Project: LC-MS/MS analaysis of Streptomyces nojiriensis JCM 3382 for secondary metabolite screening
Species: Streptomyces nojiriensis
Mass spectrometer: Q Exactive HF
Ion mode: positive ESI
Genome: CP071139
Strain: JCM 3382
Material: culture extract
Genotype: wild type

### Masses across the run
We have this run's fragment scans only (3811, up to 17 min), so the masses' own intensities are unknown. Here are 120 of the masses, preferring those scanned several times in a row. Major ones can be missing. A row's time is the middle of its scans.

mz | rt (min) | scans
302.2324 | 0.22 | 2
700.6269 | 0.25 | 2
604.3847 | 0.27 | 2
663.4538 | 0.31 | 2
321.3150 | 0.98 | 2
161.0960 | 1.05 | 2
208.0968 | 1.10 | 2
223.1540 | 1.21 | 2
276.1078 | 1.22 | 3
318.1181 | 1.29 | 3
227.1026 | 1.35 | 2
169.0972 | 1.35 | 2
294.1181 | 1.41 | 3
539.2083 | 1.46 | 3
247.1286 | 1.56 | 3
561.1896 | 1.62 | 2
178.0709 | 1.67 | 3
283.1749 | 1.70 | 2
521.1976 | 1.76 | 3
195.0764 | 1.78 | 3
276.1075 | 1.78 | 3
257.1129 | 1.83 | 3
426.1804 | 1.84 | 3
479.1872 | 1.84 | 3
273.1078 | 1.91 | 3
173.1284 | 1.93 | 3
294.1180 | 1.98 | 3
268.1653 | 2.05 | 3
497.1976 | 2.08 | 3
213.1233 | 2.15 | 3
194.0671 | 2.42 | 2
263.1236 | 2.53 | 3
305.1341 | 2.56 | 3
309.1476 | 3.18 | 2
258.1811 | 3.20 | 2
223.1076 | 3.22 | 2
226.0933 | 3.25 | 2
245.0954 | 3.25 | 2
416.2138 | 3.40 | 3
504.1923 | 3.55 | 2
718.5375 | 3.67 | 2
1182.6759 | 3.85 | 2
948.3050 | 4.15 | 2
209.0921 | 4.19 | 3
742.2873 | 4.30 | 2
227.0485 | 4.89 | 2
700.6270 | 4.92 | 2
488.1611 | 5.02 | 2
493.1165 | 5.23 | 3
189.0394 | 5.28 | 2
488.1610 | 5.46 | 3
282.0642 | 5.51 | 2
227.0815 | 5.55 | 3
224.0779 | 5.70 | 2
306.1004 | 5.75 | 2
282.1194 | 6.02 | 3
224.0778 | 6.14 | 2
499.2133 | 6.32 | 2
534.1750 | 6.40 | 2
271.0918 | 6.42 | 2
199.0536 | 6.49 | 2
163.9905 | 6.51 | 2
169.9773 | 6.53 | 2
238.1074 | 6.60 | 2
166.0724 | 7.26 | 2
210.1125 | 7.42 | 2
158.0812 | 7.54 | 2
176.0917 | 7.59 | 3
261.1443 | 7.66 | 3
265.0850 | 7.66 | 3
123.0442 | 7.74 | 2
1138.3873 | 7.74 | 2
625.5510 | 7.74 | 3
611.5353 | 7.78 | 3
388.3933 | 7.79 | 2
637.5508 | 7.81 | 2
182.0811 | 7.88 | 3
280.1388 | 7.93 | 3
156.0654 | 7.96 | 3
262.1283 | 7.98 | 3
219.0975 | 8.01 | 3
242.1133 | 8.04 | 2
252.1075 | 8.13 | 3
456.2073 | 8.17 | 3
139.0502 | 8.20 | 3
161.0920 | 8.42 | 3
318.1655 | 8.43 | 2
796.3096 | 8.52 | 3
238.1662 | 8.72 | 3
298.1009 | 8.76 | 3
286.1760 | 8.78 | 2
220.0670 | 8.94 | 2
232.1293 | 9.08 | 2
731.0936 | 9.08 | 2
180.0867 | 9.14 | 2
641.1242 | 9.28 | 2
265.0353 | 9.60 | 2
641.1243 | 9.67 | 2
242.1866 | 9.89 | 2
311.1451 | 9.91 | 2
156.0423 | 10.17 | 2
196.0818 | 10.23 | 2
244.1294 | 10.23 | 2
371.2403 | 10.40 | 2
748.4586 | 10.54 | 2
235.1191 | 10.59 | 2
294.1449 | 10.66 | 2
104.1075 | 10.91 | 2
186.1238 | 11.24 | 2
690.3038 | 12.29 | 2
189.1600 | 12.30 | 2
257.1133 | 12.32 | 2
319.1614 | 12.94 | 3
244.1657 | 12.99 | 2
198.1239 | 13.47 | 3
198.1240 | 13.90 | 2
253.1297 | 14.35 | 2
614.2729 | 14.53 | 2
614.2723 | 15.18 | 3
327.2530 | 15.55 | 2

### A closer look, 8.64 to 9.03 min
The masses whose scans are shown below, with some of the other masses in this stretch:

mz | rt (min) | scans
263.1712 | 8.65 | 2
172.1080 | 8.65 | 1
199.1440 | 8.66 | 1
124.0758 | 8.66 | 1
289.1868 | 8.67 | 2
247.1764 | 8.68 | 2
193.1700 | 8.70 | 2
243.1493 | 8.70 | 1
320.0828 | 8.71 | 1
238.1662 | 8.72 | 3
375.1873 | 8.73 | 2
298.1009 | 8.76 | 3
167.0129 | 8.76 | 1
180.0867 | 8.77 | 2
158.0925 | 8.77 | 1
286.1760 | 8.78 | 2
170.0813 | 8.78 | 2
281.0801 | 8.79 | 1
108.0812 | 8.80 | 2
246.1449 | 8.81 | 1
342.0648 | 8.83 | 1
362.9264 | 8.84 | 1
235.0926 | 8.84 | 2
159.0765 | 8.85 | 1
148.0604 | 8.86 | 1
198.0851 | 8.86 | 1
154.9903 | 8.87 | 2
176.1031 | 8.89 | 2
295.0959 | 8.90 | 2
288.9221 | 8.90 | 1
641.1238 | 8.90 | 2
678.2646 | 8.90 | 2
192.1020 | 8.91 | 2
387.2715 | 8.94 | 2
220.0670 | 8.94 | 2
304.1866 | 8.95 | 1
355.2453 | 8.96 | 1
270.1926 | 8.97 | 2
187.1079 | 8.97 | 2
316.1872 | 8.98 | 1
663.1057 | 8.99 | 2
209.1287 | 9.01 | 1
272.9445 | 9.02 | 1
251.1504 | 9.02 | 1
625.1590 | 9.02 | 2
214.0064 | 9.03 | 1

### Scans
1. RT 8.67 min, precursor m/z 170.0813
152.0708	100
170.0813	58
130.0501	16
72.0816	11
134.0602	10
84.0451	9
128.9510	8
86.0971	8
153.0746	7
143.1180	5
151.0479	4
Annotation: C8H12NO3+; most likely C8H11NO3 as [M+H]+. No structure assigned. (p = 0.92).
Candidates for C8H11NO3 [M+H]+, with the chance of each:
  pyridoxine, Cc1ncc(CO)c(CO)c1O 0.35
  none of these 0.65
Peak formulas, by exact mass:
  170.0813: precursor
  152.0708: C8H10NO2+
  134.0602: C8H8NO+
  130.0501: C5H8NO3+
  86.0971: C5H12N+
  84.0451: C4H6NO+
  72.0816: C4H10N+

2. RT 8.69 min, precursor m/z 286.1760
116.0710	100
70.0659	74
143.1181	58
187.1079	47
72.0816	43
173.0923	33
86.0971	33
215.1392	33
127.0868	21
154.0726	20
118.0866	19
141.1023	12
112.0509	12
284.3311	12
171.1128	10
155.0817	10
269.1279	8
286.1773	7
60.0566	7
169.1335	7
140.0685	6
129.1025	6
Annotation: Best ion formula, uncertain: C13H24N3O4+. This spectrum alone may not be enough to confirm it. (p = 0.72).
Peak formulas, by exact mass:
  286.1773: precursor
  215.1392: C10H19N2O3+
  187.1079: C8H15N2O3+
  173.0923: C7H13N2O3+
  171.1128: C8H15N2O2+
  169.1335: C9H17N2O+
  155.0817: C7H11N2O2+
  143.1181: C7H15N2O+
  141.1023: C7H13N2O+
  129.1025: C6H13N2O+
  127.0868: C6H11N2O+
  118.0866: C5H12NO2+
  116.0710: C5H10NO2+
  112.0509: C4H6N3O+
  86.0971: C5H12N+
  72.0816: C4H10N+
  70.0659: C4H8N+

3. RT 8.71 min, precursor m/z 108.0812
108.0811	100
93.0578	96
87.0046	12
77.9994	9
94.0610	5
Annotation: Likely N-Methylaniline, CNc1ccccc1 or a close isomer (C7H9N, [M+H]+). (p = 0.82). Class: Organonitrogen compounds.
Candidates for C7H9N [M+H]+, with the chance of each:
  N-Methylaniline, CNc1ccccc1 0.23
  none of these 0.77
Peak formulas, by exact mass:
  108.0811: precursor
  93.0578: C6H7N+•

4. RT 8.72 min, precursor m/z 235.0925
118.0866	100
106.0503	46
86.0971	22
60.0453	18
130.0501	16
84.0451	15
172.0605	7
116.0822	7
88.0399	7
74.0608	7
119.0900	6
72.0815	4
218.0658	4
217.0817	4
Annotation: [M+H]+ of C8H14N2O6; a weak lead is NC(CCC(=O)NC(CO)C(=O)O)C(=O)O or something close to it. (p = 0.50). Class: Carboxylic acids and derivatives.
Candidates for C8H14N2O6 [M+H]+, with the chance of each:
  NC(CCC(=O)NC(CO)C(=O)O)C(=O)O 0.35
  none of these 0.65
Peak formulas, by exact mass:
  218.0658: C8H12NO6+
  172.0605: C7H10NO4+
  130.0501: C5H8NO3+
  118.0866: C5H12NO2+
  106.0503: C3H8NO3+
  88.0399: C3H6NO2+
  86.0971: C5H12N+
  84.0451: C4H6NO+
  74.0608: C3H8NO+
  72.0815: C4H10N+
  60.0453: C2H6NO+

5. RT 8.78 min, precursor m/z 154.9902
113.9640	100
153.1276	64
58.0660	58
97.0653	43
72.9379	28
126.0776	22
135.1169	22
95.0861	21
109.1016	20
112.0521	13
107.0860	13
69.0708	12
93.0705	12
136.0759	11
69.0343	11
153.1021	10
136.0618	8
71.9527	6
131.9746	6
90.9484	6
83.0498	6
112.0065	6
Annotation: Reads as iron adduct ion (FeC4H7N2O+). A better scan would help confirm this. (p = 0.93)

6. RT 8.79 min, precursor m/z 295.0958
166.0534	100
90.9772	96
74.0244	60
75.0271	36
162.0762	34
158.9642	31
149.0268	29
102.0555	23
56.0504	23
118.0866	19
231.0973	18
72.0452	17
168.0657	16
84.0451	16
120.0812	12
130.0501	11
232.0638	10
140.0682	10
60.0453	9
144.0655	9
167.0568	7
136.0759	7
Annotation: [M+H]+ of C10H18N2O6S; a weak lead is gamma-Glutamyl-methionine sulfoxide, C[S+]([O-])CCC(NC(=O)CCC(N)C(=O)O)C(=O)O or something close to it. (p = 0.51).
Candidates for C10H18N2O6S [M+H]+, with the chance of each:
  gamma-Glutamyl-methionine sulfoxide, C[S+]([O-])CCC(NC(=O)CCC(N)C(=O)O)C(=O)O 0.35
  C[S+]([O-])CCC(NC(=O)C(N)CCC(=O)O)C(=O)O 0.04
  none of these 0.61
Peak formulas, by exact mass:
  232.0638: C9H14NO4S+
  168.0657: C8H10NO3+
  166.0534: C5H12NO3S+
  162.0762: C6H12NO4+
  149.0268: C5H9O3S+
  144.0655: C6H10NO3+
  136.0759: C8H10NO+
  130.0501: C5H8NO3+
  120.0812: C8H10N+
  118.0866: C5H12NO2+
  102.0555: C4H8NO2+
  84.0451: C4H6NO+
  75.0271: C3H7S+
  74.0244: C2H4NO2+
  72.0452: C3H6NO+
  60.0453: C2H6NO+
  56.0504: C3H6N+

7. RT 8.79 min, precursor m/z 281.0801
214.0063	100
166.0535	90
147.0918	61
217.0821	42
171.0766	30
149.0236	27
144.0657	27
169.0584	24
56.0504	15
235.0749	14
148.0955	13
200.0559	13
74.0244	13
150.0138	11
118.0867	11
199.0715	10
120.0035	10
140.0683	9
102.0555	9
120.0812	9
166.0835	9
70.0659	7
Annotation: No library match. No confident formula. Neutral losses: CH2O2 to 235.0749. Low-mass fragments fit 171.0766 C7H11N2O3+, 149.0236 C8H5O3+, 147.0918 C9H11N2+, 144.0657 C6H10NO3+, 120.0812 C8H10N+, 118.0867 C5H12NO2+, 102.0555 C4H8NO2+. Commonly read as 149.0236 (phthalate), though other structures fit.

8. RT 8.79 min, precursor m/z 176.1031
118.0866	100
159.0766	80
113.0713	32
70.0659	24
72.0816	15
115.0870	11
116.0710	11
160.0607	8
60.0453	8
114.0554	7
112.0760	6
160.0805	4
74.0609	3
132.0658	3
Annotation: [M+H]+ of C6H13N3O3. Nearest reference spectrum Citrulline, NC(=O)NCCCC(N)C(=O)O; the fit is partial, so an isomer is as likely.
Peak formulas, by exact mass:
  159.0766: C6H11N2O3+
  118.0866: C5H12NO2+
  116.0710: C5H10NO2+
  115.0870: C5H11N2O+
  114.0554: C5H8NO2+
  113.0713: C5H9N2O+
  70.0659: C4H8N+

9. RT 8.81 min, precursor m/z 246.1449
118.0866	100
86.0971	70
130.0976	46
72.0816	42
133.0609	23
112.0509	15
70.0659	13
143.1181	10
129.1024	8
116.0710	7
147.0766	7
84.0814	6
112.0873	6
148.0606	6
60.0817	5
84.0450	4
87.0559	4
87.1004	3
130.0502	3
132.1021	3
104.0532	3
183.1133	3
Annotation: The ion is C10H20N3O4+. (p = 1.00).
Peak formulas, by exact mass:
  148.0606: C5H10NO4+
  147.0766: C5H11N2O3+
  143.1181: C7H15N2O+
  133.0609: C4H9N2O3+
  130.0976: C5H12N3O+
  129.1024: C6H13N2O+
  118.0866: C5H12NO2+
  116.0710: C5H10NO2+
  112.0873: C5H10N3+
  112.0509: C4H6N3O+
  86.0971: C5H12N+
  84.0814: C5H10N+
  84.0450: C4H6NO+
  72.0816: C4H10N+
  70.0659: C4H8N+
  60.0817: C3H10N+

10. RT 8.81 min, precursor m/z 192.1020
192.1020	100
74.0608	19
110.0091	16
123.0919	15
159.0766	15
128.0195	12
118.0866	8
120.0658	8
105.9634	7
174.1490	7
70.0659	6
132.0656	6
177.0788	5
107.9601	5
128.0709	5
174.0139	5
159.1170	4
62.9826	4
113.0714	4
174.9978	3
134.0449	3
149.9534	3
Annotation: Best ion formula, uncertain: C11H14NO2+.

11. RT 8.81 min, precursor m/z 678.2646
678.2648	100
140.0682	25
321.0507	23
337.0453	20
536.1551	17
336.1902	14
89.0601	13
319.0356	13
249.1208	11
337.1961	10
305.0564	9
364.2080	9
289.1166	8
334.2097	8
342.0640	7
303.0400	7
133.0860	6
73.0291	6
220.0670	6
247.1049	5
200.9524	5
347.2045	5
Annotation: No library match. No confident formula. Low-mass fragments fit 133.0860 C6H13O3+, 89.0601 C4H9O2+, 73.0291 C3H5O2+. Commonly read as 133.0860 (polyethylene glycol unit), 89.0601 (polyethylene glycol unit), though other structures fit.

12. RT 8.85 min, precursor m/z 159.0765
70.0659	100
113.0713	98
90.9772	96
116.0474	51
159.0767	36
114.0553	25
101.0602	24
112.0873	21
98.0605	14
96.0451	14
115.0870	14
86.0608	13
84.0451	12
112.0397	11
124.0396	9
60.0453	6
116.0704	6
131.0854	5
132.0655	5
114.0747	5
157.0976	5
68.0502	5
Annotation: Comes out with scan 8, and the two masses fit one molecule, C6H13N3O3, as [M+H]+ there and [M+H-NH3]+ here. That would make the ion C6H11N2O3+.
Peak formulas, by exact mass:
  159.0767: precursor
  132.0655: C5H10NO3+
  124.0396: C6H6NO2+
  116.0704: C5H10NO2+
  115.0870: C5H11N2O+
  114.0553: C5H8NO2+
  113.0713: C5H9N2O+
  112.0397: C5H6NO2+
  101.0602: C5H9O2+
  98.0605: C5H8NO+
  96.0451: C5H6NO+
  86.0608: C4H8NO+
  84.0451: C4H6NO+
  70.0659: C4H8N+
  68.0502: C4H6N+
  60.0453: C2H6NO+

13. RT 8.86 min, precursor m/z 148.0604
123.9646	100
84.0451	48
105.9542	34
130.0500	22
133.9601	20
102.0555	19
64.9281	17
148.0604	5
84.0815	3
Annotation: The ion is C5H10NO4+. Much of the strong signal is not assigned to this ion.

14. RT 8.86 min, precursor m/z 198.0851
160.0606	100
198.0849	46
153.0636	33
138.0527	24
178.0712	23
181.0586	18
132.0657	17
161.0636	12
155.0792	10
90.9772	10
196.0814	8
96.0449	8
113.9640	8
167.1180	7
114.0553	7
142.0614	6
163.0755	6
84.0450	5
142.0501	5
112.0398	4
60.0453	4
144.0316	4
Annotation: Elutes with scan 8, and the two masses fit one molecule, C6H13N3O3, as [M+H]+ there and [M+Na]+ here. So this ion is probably C6H13N3NaO3+.

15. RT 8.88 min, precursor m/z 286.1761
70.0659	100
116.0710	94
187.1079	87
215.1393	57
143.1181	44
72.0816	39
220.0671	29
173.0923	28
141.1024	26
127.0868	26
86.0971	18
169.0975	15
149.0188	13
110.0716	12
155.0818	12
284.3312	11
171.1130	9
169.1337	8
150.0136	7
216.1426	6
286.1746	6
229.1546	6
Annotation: C13H24N3O4+; most likely C13H23N3O4 as [M+H]+. No structure assigned. (p = 0.94).
Peak formulas, by exact mass:
  286.1746: precursor
  229.1546: C11H21N2O3+
  215.1393: C10H19N2O3+
  187.1079: C8H15N2O3+
  173.0923: C7H13N2O3+
  171.1130: C8H15N2O2+
  169.1337: C9H17N2O+
  169.0975: C8H13N2O2+
  155.0818: C7H11N2O2+
  143.1181: C7H15N2O+
  141.1024: C7H13N2O+
  127.0868: C6H11N2O+
  116.0710: C5H10NO2+
  110.0716: C5H8N3+
  86.0971: C5H12N+
  72.0816: C4H10N+
  70.0659: C4H8N+

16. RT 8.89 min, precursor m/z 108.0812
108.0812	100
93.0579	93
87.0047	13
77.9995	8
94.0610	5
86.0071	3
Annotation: Likely N-Methylaniline, CNc1ccccc1 or a close isomer (C7H9N, [M+H]+). (p = 0.82). Class: Organonitrogen compounds.
Candidates for C7H9N [M+H]+, with the chance of each:
  N-Methylaniline, CNc1ccccc1 0.46
  none of these 0.54
Peak formulas, by exact mass:
  108.0812: precursor
  93.0579: C6H7N+•

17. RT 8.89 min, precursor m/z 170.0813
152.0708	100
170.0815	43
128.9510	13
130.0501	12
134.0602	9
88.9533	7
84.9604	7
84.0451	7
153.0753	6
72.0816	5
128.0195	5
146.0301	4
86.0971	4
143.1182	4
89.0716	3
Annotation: Tentatively pyridoxine, Cc1ncc(CO)c(CO)c1O (C8H11NO3, [M+H]+). (p = 0.65).
Candidates for C8H11NO3 [M+H]+, with the chance of each:
  pyridoxine, Cc1ncc(CO)c(CO)c1O 0.65
  none of these 0.35
Peak formulas, by exact mass:
  170.0815: precursor
  152.0708: C8H10NO2+
  134.0602: C8H8NO+
  130.0501: C5H8NO3+
  84.0451: C4H6NO+
  72.0816: C4H10N+

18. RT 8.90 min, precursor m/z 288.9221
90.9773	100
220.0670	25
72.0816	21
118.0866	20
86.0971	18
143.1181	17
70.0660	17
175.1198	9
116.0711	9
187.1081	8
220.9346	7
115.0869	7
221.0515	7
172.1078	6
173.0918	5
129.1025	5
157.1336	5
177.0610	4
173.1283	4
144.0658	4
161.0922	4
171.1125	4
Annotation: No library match. No confident formula. Low-mass fragments fit 86.0971 C5H12N+. Commonly read as 86.0971 (leucine or isoleucine immonium), though other structures fit.

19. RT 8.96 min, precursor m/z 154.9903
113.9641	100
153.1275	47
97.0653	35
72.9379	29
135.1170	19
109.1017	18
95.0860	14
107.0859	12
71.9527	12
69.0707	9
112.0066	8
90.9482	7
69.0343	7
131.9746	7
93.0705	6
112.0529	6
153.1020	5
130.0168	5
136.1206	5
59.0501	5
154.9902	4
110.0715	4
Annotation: Reads as iron adduct ion (FeC4H7N2O+). (p = 0.95)

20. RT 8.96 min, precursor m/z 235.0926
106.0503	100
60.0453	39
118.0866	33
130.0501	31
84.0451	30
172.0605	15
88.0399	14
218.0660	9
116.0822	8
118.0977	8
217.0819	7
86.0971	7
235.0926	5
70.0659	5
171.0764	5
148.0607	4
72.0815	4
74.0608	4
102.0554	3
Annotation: [M+H]+ of C8H14N2O6; a weak lead is NC(CCC(=O)NC(CO)C(=O)O)C(=O)O or something close to it. (p = 0.50). Class: Carboxylic acids and derivatives.
Candidates for C8H14N2O6 [M+H]+, with the chance of each:
  NC(CCC(=O)NC(CO)C(=O)O)C(=O)O 0.35
  none of these 0.65
Peak formulas, by exact mass:
  235.0926: precursor
  218.0660: C8H12NO6+
  217.0819: C8H13N2O5+
  172.0605: C7H10NO4+
  171.0764: C7H11N2O3+
  148.0607: C5H10NO4+
  130.0501: C5H8NO3+
  118.0866: C5H12NO2+
  106.0503: C3H8NO3+
  88.0399: C3H6NO2+
  86.0971: C5H12N+
  84.0451: C4H6NO+
  74.0608: C3H8NO+
  72.0815: C4H10N+
  70.0659: C4H8N+
  60.0453: C2H6NO+

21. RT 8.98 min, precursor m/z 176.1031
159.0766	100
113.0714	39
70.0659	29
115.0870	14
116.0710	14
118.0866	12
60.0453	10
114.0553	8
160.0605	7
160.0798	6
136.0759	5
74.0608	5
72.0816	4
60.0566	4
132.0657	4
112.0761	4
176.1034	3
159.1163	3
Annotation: Level 2: Citrulline | C6H13N3O3 | [M+H]+ | C(CCNC(N)=O)C(N)C(=O)O. Class: Organic acids and derivatives / Carboxylic acids and derivatives.
Peak formulas, by exact mass:
  176.1034: precursor
  159.0766: C6H11N2O3+
  118.0866: C5H12NO2+
  116.0710: C5H10NO2+
  115.0870: C5H11N2O+
  114.0553: C5H8NO2+
  113.0714: C5H9N2O+
  70.0659: C4H8N+

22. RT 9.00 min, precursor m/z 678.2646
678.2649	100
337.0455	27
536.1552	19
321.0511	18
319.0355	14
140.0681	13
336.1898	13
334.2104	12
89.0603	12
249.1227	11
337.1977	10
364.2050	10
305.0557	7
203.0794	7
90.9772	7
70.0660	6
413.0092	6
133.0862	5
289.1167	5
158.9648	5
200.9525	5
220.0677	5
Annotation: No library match. No confident formula. Low-mass fragments fit 133.0862 C6H13O3+, 89.0603 C4H9O2+. Commonly read as 133.0862 (polyethylene glycol unit), 89.0603 (polyethylene glycol unit), though other structures fit.

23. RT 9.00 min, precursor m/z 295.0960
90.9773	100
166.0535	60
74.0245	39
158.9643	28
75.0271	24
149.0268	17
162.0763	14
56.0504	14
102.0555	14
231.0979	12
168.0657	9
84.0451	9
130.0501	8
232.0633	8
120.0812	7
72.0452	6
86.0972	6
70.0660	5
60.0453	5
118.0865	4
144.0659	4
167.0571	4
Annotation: The ion is C10H19N2O6S+. (p = 0.97). Class: Carboxylic acids and derivatives.
Peak formulas, by exact mass:
  231.0979: C9H15N2O5+
  168.0657: C8H10NO3+
  166.0535: C5H12NO3S+
  162.0763: C6H12NO4+
  149.0268: C5H9O3S+
  144.0659: C6H10NO3+
  130.0501: C5H8NO3+
  120.0812: C8H10N+
  118.0865: C5H12NO2+
  102.0555: C4H8NO2+
  86.0972: C5H12N+
  84.0451: C4H6NO+
  75.0271: C3H7S+
  74.0245: C2H4NO2+
  72.0452: C3H6NO+
  70.0660: C4H8N+
  60.0453: C2H6NO+
  56.0504: C3H6N+

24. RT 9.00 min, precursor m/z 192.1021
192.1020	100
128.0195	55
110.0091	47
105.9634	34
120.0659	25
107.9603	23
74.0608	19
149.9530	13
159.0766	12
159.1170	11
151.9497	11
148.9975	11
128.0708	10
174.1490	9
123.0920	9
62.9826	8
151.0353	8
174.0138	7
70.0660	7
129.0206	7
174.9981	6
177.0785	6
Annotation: Best ion formula, uncertain: C11H14NO2+. A better scan would help confirm this. Much of the strong signal is not assigned to this ion.

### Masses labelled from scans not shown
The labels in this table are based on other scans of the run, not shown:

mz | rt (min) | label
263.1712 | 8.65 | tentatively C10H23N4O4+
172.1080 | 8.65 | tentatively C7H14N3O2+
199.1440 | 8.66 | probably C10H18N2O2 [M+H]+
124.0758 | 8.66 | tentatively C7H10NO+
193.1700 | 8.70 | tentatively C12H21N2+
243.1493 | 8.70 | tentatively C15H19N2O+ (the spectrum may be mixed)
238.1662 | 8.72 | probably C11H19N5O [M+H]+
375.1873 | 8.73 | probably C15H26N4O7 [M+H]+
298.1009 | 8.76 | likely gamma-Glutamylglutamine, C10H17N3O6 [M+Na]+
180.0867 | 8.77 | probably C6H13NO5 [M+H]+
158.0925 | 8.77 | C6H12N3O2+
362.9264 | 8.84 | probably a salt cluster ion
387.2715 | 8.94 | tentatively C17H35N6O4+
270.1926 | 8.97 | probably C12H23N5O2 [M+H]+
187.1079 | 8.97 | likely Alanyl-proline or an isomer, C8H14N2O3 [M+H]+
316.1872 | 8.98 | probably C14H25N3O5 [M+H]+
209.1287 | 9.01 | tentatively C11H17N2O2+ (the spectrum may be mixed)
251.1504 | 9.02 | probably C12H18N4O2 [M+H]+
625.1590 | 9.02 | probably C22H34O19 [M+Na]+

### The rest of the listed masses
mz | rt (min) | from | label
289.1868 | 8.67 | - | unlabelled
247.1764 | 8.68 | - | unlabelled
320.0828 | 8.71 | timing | probably [M+2Na-H]+ of the molecule that gives 298.1009 (likely gamma-Glutamylglutamine)
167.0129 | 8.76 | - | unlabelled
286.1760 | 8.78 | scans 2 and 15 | probably C13H23N3O4 [M+H]+
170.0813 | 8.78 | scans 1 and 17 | tentatively pyridoxine, C8H11NO3 [M+H]+
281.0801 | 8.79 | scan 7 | unlabelled
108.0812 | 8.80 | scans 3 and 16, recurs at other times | likely N-Methylaniline or an isomer, C7H9N [M+H]+ (perhaps background, or a peak's tail)
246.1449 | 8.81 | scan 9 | C10H20N3O4+
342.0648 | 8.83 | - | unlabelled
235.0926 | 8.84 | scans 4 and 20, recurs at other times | tentatively NC(CCC(=O)NC(CO)C(=O)O)C(=O)O or an isomer, C8H14N2O6 [M+H]+ (perhaps background, or a peak's tail)
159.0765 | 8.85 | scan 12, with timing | probably [M+H-NH3]+ of the molecule that gives 176.1031 (putatively Citrulline)
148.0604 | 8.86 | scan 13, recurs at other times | probably C5H10NO4+ (the spectrum may be mixed) (perhaps background, or a peak's tail)
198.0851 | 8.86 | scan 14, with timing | probably [M+Na]+ of the molecule that gives 176.1031 (putatively Citrulline)
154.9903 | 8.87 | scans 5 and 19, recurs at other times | probably an iron adduct ion (perhaps background, or a peak's tail)
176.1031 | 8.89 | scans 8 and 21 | putatively Citrulline, C6H13N3O3 [M+H]+
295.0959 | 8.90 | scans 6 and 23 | tentatively gamma-Glutamyl-methionine sulfoxide or an isomer, C10H18N2O6S [M+H]+
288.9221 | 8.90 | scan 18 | unlabelled
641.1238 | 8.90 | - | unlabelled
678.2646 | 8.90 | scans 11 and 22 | unlabelled
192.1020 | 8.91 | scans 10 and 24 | tentatively C11H14NO2+
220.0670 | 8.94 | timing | probably [M+2Na-H]+ of the molecule that gives 176.1031 (putatively Citrulline)
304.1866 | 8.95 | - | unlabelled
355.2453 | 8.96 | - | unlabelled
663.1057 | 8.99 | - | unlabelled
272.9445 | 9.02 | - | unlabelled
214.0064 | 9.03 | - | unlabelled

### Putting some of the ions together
- At 8.76 min, 2 masses probably come from one molecule, likely gamma-Glutamylglutamine (C10H17N3O6): 298.1009 [M+Na]+ and 320.0828 [M+2Na-H]+.
- At 8.89 min, 4 masses probably come from one molecule, putatively Citrulline (C6H13N3O3): 176.1031 [M+H]+, 198.0851 [M+Na]+, 220.0670 [M+2Na-H]+ and 159.0765 [M+H-NH3]+.